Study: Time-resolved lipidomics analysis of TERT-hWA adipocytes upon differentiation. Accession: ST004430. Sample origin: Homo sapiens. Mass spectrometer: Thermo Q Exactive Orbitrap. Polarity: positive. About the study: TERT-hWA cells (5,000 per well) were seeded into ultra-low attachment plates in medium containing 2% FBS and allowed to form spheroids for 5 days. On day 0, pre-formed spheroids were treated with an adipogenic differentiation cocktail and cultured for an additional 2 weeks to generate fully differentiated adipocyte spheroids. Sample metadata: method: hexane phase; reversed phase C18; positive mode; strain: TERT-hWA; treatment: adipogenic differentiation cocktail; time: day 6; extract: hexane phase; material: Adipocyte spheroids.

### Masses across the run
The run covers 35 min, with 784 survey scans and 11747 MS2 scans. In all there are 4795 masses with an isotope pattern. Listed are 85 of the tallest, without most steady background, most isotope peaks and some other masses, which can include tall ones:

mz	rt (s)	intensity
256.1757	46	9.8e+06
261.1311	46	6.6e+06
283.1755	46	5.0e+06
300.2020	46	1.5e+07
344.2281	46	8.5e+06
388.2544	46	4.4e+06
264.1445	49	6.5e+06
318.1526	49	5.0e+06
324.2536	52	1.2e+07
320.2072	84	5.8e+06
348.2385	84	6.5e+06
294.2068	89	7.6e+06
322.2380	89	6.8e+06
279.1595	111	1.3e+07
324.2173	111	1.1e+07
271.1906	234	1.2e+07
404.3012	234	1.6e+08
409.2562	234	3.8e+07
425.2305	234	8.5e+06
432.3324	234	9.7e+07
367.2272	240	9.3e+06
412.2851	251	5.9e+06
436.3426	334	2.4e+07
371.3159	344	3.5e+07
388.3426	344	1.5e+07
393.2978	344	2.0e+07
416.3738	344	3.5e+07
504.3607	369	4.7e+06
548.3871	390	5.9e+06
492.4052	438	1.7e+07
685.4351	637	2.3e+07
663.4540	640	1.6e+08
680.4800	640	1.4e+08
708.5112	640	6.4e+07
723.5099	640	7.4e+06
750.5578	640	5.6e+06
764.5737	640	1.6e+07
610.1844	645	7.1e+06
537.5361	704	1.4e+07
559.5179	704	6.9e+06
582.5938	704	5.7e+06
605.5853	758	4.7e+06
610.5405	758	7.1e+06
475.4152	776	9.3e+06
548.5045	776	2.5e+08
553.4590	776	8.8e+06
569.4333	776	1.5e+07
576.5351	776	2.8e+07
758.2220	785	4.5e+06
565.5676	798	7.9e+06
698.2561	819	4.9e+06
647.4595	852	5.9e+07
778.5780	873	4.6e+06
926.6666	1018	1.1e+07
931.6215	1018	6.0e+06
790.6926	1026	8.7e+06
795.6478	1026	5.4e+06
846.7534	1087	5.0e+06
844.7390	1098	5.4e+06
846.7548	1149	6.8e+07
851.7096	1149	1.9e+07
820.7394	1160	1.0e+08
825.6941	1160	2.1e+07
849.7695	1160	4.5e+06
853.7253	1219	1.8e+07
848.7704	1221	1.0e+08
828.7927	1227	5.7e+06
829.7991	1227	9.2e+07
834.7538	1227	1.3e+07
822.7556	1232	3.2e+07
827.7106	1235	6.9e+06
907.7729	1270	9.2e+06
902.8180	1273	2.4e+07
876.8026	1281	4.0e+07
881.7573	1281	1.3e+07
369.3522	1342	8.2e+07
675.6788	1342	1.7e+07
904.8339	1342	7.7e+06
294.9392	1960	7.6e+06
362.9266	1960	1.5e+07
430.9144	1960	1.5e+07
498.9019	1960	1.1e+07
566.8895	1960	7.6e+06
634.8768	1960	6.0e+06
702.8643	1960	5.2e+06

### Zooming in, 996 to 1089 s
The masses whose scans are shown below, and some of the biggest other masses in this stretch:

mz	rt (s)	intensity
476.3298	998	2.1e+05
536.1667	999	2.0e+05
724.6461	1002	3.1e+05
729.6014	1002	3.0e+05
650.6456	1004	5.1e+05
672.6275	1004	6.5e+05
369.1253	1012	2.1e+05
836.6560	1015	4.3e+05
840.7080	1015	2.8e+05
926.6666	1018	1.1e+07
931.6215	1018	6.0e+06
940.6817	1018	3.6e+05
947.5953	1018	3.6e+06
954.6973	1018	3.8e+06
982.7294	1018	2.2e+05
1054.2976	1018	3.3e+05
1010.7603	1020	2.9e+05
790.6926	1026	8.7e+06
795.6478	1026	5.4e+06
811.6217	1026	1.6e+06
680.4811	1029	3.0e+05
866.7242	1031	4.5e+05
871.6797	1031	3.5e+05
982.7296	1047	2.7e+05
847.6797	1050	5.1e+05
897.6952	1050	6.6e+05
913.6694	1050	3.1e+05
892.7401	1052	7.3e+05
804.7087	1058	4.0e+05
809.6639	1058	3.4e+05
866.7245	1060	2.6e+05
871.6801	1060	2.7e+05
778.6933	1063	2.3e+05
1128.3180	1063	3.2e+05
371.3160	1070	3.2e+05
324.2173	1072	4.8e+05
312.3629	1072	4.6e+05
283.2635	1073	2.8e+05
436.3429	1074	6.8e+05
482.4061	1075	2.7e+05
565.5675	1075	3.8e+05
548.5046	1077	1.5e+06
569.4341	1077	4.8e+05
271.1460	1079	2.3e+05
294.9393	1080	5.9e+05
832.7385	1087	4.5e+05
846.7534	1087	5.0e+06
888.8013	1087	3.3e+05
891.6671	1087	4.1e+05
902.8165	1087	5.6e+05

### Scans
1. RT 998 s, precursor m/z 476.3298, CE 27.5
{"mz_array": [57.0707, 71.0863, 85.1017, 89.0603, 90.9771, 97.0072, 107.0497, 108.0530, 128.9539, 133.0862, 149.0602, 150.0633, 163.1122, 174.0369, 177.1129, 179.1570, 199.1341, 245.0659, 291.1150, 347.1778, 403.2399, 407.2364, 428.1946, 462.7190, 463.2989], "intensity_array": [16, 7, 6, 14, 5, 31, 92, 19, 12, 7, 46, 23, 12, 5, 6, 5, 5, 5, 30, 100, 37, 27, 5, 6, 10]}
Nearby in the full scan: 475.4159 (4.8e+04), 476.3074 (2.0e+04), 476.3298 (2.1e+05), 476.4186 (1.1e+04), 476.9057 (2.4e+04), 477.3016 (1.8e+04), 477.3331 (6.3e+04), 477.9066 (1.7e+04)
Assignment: Fragments with one fitting formula: 163.1122 C11H15O+, 133.0862 C6H13O3+, 107.0497 C7H7O+, 89.0603 C4H9O2+, 85.1017 C6H13+, 71.0863 C5H11+.

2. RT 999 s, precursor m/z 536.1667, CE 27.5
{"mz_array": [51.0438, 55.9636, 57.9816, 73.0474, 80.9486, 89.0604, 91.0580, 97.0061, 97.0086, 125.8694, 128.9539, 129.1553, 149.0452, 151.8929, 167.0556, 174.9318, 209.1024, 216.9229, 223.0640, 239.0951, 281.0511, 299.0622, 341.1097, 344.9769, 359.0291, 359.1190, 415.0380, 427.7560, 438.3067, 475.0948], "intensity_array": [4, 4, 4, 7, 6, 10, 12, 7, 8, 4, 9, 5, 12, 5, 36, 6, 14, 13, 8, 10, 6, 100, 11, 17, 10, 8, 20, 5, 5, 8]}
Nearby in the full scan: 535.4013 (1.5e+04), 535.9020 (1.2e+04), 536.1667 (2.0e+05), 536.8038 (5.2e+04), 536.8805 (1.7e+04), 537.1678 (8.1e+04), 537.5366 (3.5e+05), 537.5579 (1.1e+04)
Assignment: Reads as siloxane background ion.

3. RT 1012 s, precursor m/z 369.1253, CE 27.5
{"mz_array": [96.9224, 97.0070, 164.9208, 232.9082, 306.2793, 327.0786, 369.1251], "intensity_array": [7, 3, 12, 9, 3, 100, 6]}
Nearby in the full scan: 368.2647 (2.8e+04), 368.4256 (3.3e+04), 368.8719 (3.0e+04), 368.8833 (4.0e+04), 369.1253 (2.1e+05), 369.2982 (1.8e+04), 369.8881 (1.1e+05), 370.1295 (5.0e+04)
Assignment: Likely formula C21H21O4P ([M+H]+, ion C21H22O4P+). This scan alone may not settle the call.
Assigned peaks: 369.1251 = C21H22O4P+ (precursor); 327.0786 = C18H16O4P+ loss of C3H6
Structure candidates for C21H21O4P [M+H]+, most likely first: 22% 2-Isopropylphenyl diphenyl phosphate, CC(C)c1ccccc1OP(=O)(Oc1ccccc1)Oc1ccccc1; 6% diphenyl (4-propan-2-ylphenyl) phosphate, CC(C)c1ccc(OP(=O)(Oc2ccccc2)Oc2ccccc2)cc1; 72% not listed

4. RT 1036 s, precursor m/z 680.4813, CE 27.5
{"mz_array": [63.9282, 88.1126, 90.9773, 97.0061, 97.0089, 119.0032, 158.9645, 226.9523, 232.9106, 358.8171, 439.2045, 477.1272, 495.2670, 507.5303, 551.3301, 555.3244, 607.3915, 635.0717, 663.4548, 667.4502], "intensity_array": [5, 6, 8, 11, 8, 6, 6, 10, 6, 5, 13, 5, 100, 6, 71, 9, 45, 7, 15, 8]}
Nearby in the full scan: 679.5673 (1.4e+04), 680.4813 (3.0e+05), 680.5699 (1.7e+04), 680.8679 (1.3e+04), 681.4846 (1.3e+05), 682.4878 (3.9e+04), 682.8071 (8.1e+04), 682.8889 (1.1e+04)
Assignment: Tentatively Tris(2,4-di-tert-butylphenyl)phosphate, CC(C)(C)c1ccc(OP(=O)(Oc2ccc(C(C)(C)C)cc2C(C)(C)C)Oc2ccc(C(C)(C)C)cc2C(C)(C)C)c(C(C)(C)C)c1 (C42H63O4P, [M+NH4]+).
Assigned peaks: 663.4548 = C42H64O4P+ loss of NH3; 551.3301 = C34H48O4P+; 495.2670 = C30H40O4P+; 439.2045 = C26H32O4P+; 97.0061 = CH6O3P+
Structure candidates for C42H63O4P [M+NH4]+, most likely first: 62% Tris(2,4-di-tert-butylphenyl)phosphate, CC(C)(C)c1ccc(OP(=O)(Oc2ccc(C(C)(C)C)cc2C(C)(C)C)Oc2ccc(C(C)(C)C)cc2C(C)(C)C)c(C(C)(C)C)c1; 38% not listed

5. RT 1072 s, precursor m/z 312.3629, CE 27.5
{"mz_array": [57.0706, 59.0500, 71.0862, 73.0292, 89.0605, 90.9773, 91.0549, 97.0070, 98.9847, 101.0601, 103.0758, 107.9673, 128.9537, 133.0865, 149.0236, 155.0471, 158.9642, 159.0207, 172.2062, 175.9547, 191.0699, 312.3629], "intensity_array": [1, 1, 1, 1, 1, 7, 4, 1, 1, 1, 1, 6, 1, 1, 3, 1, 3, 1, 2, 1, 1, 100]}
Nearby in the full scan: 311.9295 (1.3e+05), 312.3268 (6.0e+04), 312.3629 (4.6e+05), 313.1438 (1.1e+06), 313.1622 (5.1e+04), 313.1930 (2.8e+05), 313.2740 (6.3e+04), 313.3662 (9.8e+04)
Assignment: Best ion formula, uncertain: C21H46N+. This spectrum alone may not be enough to confirm it.

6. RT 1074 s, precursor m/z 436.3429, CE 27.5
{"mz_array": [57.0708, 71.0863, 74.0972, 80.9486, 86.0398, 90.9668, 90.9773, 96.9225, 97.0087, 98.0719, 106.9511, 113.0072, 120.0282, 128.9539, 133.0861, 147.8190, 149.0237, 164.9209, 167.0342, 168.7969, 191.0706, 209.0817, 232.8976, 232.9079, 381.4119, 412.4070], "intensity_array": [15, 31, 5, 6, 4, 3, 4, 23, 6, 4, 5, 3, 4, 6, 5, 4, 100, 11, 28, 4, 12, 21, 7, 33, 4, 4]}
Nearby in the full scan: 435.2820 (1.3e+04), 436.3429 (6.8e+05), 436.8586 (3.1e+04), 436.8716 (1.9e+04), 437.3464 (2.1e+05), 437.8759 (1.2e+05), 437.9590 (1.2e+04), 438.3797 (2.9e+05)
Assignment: [M+NH4]+ of C26H42O4; a weak lead is Diisononyl phthalate, CC(C)CCCCCCOC(=O)c1ccccc1C(=O)OCCCCCCC(C)C or something close to it.
Assigned peaks: 209.0817 = C11H13O4+; 191.0706 = C11H11O3+; 167.0342 = C8H7O4+; 149.0237 = C8H5O3+; 71.0863 = C5H11+; 57.0708 = C4H9+
Structure candidates for C26H42O4 [M+NH4]+, most likely first: 26% Diisononyl phthalate, CC(C)CCCCCCOC(=O)c1ccccc1C(=O)OCCCCCCC(C)C; 3% 3-O-pentadecyl 1-O-propyl benzene-1,3-dicarboxylate, CCCCCCCCCCCCCCCOC(=O)c1cccc(C(=O)OCCC)c1; 3% Dinonyl phthalate, CCCCCCCCCOC(=O)c1ccccc1C(=O)OCCCCCCCCC; 3% Octyl decyl phthalate, CCCCCCCCCCOC(=O)c1ccccc1C(=O)OCCCCCCCC; 65% not listed

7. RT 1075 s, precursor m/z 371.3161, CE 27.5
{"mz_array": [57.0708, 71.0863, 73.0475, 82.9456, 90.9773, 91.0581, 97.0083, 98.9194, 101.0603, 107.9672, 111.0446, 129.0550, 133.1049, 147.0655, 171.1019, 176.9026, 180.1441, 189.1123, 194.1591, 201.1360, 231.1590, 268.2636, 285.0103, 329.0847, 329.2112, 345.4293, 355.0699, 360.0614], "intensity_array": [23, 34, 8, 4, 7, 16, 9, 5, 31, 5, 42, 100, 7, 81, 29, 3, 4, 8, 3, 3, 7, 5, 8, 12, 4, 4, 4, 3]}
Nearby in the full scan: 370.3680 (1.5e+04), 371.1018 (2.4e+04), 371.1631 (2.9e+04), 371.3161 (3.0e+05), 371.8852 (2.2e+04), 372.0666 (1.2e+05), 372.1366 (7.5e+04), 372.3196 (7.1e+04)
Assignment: Tentatively Di(2-ethylhexyl) adipate, CCCCC(CC)COC(=O)CCCCC(=O)OCC(CC)CCCC (C22H42O4, [M+H]+). Class: Fatty Acyls.
Assigned peaks: 189.1123 = C9H17O4+; 171.1019 = C9H15O3+; 147.0655 = C6H11O4+; 129.0550 = C6H9O3+; 111.0446 = C6H7O2+; 101.0603 = C5H9O2+; 71.0863 = C5H11+; 57.0708 = C4H9+
Structure candidates for C22H42O4 [M+H]+, most likely first: 67% Di(2-ethylhexyl) adipate, CCCCC(CC)COC(=O)CCCCC(=O)OCC(CC)CCCC; 8% Dioctyl adipate, CCCCCCCCOC(=O)CCCCC(=O)OCCCCCCCC; 25% not listed

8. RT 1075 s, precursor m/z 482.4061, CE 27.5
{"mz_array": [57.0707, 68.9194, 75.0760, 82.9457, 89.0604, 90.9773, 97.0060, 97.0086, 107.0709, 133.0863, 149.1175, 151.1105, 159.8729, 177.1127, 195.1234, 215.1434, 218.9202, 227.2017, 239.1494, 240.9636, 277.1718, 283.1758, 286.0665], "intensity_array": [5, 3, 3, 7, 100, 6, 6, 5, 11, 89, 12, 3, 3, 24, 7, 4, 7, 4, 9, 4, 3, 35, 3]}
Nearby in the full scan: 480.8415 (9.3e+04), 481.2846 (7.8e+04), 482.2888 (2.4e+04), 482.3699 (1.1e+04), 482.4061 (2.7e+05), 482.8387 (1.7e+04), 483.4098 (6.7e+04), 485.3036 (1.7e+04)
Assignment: Likely formula C25H52O7 ([M+NH4]+, ion C25H56NO7+). Class: Organooxygen compounds.
Assigned peaks: 283.1758 = C12H27O7+; 239.1494 = C10H23O6+; 195.1234 = C8H19O5+; 149.1175 = C7H17O3+; 107.0709 = C4H11O3+; 57.0707 = C4H9+
Structure candidates for C25H52O7 [M+NH4]+, most likely first: 27% CCCCCCCCCCCCCOCCOCCOCCOCCOCCOCCO; 8% CCCCCCCCCCCC(C)OCCOCCOCCOCCOCCOCCO (in silico); 65% not listed

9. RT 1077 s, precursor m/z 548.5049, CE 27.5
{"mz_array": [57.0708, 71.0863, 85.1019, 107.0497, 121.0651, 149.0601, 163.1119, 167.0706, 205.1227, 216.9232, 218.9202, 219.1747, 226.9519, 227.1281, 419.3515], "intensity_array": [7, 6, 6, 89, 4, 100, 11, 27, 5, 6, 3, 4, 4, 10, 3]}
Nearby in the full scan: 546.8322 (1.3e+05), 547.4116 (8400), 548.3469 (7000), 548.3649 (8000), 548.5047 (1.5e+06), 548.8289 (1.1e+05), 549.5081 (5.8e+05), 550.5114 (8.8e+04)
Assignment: Likely Irganox 1076, CCCCCCCCCCCCCCCCCCOC(=O)CCc1cc(C(C)(C)C)c(O)c(C(C)(C)C)c1 or a close isomer (C35H62O3, [M+NH4]+).
Assigned peaks: 205.1227 = C13H17O2+; 167.0706 = C9H11O3+; 163.1119 = C11H15O+; 149.0601 = C9H9O2+; 107.0497 = C7H7O+; 85.1019 = C6H13+; 71.0863 = C5H11+; 57.0708 = C4H9+

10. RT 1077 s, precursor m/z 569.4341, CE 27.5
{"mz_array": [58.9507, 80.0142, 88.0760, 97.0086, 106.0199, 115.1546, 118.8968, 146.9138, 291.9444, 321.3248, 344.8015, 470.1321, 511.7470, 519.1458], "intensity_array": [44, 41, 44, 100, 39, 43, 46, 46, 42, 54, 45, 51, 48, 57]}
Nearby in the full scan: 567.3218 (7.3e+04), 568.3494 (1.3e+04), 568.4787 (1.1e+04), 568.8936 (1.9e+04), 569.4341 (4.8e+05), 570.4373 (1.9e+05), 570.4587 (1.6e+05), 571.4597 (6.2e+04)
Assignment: The ion is C35H62KO3+. This ion alone may not settle the call. Some main peaks are unassigned, so the spectrum may be mixed.

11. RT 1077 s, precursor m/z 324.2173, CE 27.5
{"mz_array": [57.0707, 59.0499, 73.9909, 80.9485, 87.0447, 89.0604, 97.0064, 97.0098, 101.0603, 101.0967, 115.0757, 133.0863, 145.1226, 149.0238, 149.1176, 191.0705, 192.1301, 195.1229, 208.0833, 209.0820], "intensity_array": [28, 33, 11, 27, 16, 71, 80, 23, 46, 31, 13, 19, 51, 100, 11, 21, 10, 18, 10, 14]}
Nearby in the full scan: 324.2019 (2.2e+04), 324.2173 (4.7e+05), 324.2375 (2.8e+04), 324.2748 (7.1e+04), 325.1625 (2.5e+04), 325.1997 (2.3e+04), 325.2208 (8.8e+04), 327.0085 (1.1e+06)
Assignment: [M+NH4]+ of C18H26O4; a weak lead is Dipentyl phthalate, CCCCCOC(=O)c1ccccc1C(=O)OCCCCC or something close to it.
Assigned peaks: 209.0820 = C11H13O4+; 149.1176 = C7H17O3+; 149.0238 = C8H5O3+; 145.1226 = C8H17O2+; 115.0757 = C6H11O2+; 101.0967 = C6H13O+; 101.0603 = C5H9O2+; 87.0447 = C4H7O2+; 59.0499 = C3H7O+; 57.0707 = C4H9+

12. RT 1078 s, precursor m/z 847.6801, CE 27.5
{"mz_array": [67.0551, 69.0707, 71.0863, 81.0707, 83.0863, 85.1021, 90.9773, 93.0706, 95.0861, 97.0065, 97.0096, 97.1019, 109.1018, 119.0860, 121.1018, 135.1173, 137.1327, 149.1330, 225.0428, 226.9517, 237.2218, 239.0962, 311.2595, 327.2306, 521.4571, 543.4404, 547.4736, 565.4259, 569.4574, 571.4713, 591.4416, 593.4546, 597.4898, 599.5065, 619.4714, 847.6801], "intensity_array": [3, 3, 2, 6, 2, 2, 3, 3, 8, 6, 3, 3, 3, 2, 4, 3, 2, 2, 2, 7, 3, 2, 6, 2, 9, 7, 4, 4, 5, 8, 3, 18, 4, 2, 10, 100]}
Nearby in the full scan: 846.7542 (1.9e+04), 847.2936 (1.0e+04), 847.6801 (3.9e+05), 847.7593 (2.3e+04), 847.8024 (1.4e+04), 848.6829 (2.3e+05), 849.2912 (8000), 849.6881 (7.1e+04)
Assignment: The ion is C53H92NaO6+. This scan alone may not settle the call.
Assigned peaks: 847.6801 = C53H92NaO6+ (precursor); 619.4714 = C39H64NaO4+; 599.5065 = C39H67O4+; 591.4416 = C37H60NaO4+; 571.4713 = C35H64NaO4+; 543.4404 = C33H60NaO4+; 327.2306 = C20H32NaO2+; 311.2595 = C19H35O3+; 237.2218 = C16H29O+; 149.1330 = C11H17+; 137.1327 = C10H17+; 135.1173 = C10H15+; 121.1018 = C9H13+; 119.0860 = C9H11+; 109.1018 = C8H13+; 97.1019 = C7H13+; 95.0861 = C7H11+; 93.0706 = C7H9+; 85.1021 = C6H13+; 83.0863 = C6H11+; 81.0707 = C6H9+; 71.0863 = C5H11+; 69.0707 = C5H9+; 67.0551 = C5H7+

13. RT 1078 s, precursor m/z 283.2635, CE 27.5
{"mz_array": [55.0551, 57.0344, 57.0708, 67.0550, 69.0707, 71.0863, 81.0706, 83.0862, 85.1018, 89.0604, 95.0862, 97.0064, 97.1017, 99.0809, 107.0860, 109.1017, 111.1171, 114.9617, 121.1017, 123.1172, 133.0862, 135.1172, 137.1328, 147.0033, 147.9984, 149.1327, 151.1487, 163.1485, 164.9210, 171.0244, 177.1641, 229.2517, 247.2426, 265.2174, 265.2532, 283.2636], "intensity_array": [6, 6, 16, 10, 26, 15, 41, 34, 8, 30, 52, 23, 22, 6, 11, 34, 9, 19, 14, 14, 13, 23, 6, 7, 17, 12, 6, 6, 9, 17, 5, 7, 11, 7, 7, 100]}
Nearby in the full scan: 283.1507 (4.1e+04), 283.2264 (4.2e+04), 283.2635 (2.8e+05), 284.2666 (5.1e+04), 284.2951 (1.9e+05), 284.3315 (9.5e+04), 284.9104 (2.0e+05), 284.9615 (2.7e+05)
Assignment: Likely formula C18H34O2 ([M+H]+, ion C18H35O2+).
Assigned peaks: 283.2636 = C18H35O2+ (precursor); 265.2532 = C18H33O+ loss of H2O; 247.2426 = C18H31+ loss of 2 H2O; 151.1487 = C11H19+; 149.1327 = C11H17+; 137.1328 = C10H17+; 135.1172 = C10H15+; 123.1172 = C9H15+; 121.1017 = C9H13+; 111.1171 = C8H15+; 109.1017 = C8H13+; 107.0860 = C8H11+; 99.0809 = C6H11O+; 97.1017 = C7H13+; 95.0862 = C7H11+; 85.1018 = C6H13+; 83.0862 = C6H11+; 81.0706 = C6H9+; 71.0863 = C5H11+; 69.0707 = C5H9+; 67.0550 = C5H7+; 57.0708 = C4H9+; 57.0344 = C3H5O+; 55.0551 = C4H7+

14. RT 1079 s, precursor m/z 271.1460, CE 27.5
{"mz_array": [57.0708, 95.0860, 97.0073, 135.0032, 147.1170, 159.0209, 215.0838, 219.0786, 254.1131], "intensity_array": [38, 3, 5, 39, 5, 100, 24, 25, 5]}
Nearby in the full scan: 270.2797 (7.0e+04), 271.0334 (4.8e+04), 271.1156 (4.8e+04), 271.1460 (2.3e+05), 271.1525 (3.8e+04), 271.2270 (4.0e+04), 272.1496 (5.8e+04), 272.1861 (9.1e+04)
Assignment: Best ion formula, uncertain: C14H24O3P+. This spectrum alone may not be enough to confirm it. The spectrum may be mixed.
Assigned peaks: 215.0838 = C10H16O3P+ loss of C4H8; 159.0209 = C6H8O3P+; 147.1170 = C11H15+; 57.0708 = C4H9+
Structure candidates for C14H23O3P [M+H]+, most likely first: 23% (2,4-ditert-butylphenyl) dihydrogen phosphite, CC(C)(C)c1ccc(OP(O)O)c(C(C)(C)C)c1; 77% not listed

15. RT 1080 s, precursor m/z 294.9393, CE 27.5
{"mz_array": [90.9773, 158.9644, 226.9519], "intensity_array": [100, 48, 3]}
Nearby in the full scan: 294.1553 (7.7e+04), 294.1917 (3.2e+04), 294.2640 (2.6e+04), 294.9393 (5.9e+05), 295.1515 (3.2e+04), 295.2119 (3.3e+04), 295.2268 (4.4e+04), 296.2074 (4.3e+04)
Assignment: Reads as salt cluster ion.

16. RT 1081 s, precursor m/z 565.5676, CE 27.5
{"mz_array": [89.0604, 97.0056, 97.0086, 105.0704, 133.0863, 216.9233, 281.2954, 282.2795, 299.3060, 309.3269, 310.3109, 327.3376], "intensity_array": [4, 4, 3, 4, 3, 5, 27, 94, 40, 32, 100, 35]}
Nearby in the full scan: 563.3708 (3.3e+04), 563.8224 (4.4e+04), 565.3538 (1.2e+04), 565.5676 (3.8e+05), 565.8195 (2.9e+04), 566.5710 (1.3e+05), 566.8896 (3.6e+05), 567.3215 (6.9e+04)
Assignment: Likely N-[2-(hexadecanoylamino)ethyl]octadecanamide, CCCCCCCCCCCCCCCCCC(=O)NCCNC(=O)CCCCCCCCCCCCCCC or a close isomer (C36H72N2O2, [M+H]+).
Assigned peaks: 327.3376 = C20H43N2O+; 310.3109 = C20H40NO+; 309.3269 = C20H41N2+; 282.2795 = C18H36NO+; 281.2954 = C18H37N2+

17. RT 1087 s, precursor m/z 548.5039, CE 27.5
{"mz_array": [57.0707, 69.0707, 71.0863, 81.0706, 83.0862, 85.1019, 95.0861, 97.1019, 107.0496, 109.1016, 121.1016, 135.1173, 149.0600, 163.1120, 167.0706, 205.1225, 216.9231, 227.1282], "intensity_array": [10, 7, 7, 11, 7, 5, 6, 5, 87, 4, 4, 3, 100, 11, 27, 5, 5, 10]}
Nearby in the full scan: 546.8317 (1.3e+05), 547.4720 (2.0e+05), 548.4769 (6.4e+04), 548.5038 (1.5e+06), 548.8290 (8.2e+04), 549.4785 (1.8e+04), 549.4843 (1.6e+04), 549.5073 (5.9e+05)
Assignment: Likely Irganox 1076, CCCCCCCCCCCCCCCCCCOC(=O)CCc1cc(C(C)(C)C)c(O)c(C(C)(C)C)c1 or a close isomer (C35H62O3, [M+NH4]+). Class: Fatty Acyls.
Assigned peaks: 205.1225 = C13H17O2+; 167.0706 = C9H11O3+; 163.1120 = C11H15O+; 149.0600 = C9H9O2+; 121.1016 = C9H13+; 107.0496 = C7H7O+; 97.1019 = C7H13+; 95.0861 = C7H11+; 85.1019 = C6H13+; 83.0862 = C6H11+; 81.0706 = C6H9+; 71.0863 = C5H11+; 69.0707 = C5H9+; 57.0707 = C4H9+

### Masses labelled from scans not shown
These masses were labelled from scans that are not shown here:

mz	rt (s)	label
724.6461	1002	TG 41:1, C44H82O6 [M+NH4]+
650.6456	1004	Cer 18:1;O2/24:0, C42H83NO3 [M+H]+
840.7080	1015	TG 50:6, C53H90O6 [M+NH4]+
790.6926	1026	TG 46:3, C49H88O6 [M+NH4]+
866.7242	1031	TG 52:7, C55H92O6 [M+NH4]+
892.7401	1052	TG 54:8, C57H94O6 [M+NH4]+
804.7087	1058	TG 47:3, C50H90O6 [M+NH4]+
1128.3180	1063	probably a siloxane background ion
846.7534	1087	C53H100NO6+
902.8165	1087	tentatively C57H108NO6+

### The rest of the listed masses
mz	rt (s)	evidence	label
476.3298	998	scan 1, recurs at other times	unknown (perhaps background, or a peak's tail)
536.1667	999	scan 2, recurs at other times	probably a siloxane background ion (perhaps background, or a peak's tail)
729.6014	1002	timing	probably [M+Na]+ of the molecule that gives 724.6461 (TG 41:1)
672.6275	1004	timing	probably [M+Na]+ of the molecule that gives 650.6456 (Cer 18:1;O2/24:0)
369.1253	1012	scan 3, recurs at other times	probably C21H21O4P [M+H]+ (perhaps background, or a peak's tail)
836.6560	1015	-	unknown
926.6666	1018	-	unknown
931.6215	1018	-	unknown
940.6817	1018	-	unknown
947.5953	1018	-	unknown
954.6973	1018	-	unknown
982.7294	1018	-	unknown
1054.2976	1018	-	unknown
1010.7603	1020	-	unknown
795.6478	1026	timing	probably [M+Na]+ of the molecule that gives 790.6926 (TG 46:3)
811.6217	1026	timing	probably [M+K]+ of the molecule that gives 790.6926 (TG 46:3)
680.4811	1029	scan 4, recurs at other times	tentatively Tris(2,4-di-tert-butylphenyl)phosphate, C42H63O4P [M+NH4]+, usually a lab contaminant (perhaps background, or a peak's tail)
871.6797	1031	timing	probably [M+Na]+ of the molecule that gives 866.7242 (TG 52:7)
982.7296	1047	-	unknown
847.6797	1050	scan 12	probably C53H92NaO6+
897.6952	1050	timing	probably [M+Na]+ of the molecule that gives 892.7401 (TG 54:8)
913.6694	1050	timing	probably [M+K]+ of the molecule that gives 892.7401 (TG 54:8)
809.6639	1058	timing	probably [M+Na]+ of the molecule that gives 804.7087 (TG 47:3)
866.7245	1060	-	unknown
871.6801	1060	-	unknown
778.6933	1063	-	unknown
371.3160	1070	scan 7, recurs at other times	tentatively Di(2-ethylhexyl) adipate, C22H42O4 [M+H]+, usually a lab contaminant (perhaps background, or a peak's tail)
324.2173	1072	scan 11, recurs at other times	tentatively Dipentyl phthalate or an isomer, C18H26O4 [M+NH4]+, usually a lab contaminant (perhaps background, or a peak's tail)
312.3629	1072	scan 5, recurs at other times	tentatively C21H46N+ (perhaps background, or a peak's tail)
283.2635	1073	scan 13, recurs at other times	probably C18H34O2 [M+H]+ (perhaps background, or a peak's tail)
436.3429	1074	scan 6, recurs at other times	tentatively Diisononyl phthalate or an isomer, C26H42O4 [M+NH4]+, usually a lab contaminant (perhaps background, or a peak's tail)
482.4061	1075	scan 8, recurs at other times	probably C25H52O7 [M+NH4]+ (perhaps background, or a peak's tail)
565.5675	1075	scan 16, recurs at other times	likely N-[2-(hexadecanoylamino)ethyl]octadecanamide or an isomer, C36H72N2O2 [M+H]+, usually a lab contaminant (perhaps background, or a peak's tail)
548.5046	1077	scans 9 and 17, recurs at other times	likely Irganox 1076 or an isomer, C35H62O3 [M+NH4]+, usually a lab contaminant (perhaps background, or a peak's tail)
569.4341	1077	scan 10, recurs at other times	probably C35H62KO3+ (the spectrum may be mixed) (perhaps background, or a peak's tail)
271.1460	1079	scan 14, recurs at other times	tentatively C14H24O3P+ (the spectrum may be mixed) (perhaps background, or a peak's tail)
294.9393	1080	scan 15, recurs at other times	probably a salt cluster ion (perhaps background, or a peak's tail)
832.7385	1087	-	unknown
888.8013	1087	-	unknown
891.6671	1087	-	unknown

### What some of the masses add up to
- At 1002 s, 2 masses probably come from one molecule, TG 41:1 (C44H82O6): 724.6461 [M+NH4]+ and 729.6014 [M+Na]+.
- At 1004 s, 2 masses probably come from one molecule, Cer 18:1;O2/24:0 (C42H83NO3): 650.6456 [M+H]+ and 672.6275 [M+Na]+.
- At 1026 s, 3 masses probably come from one molecule, TG 46:3 (C49H88O6): 790.6926 [M+NH4]+, 795.6478 [M+Na]+ and 811.6217 [M+K]+.
- At 1031 s, 2 masses probably come from one molecule, TG 52:7 (C55H92O6): 866.7242 [M+NH4]+ and 871.6797 [M+Na]+.
- At 1052 s, 3 masses probably come from one molecule, TG 54:8 (C57H94O6): 892.7401 [M+NH4]+, 897.6952 [M+Na]+ and 913.6694 [M+K]+.
- At 1058 s, 2 masses probably come from one molecule, TG 47:3 (C50H90O6): 804.7087 [M+NH4]+ and 809.6639 [M+Na]+.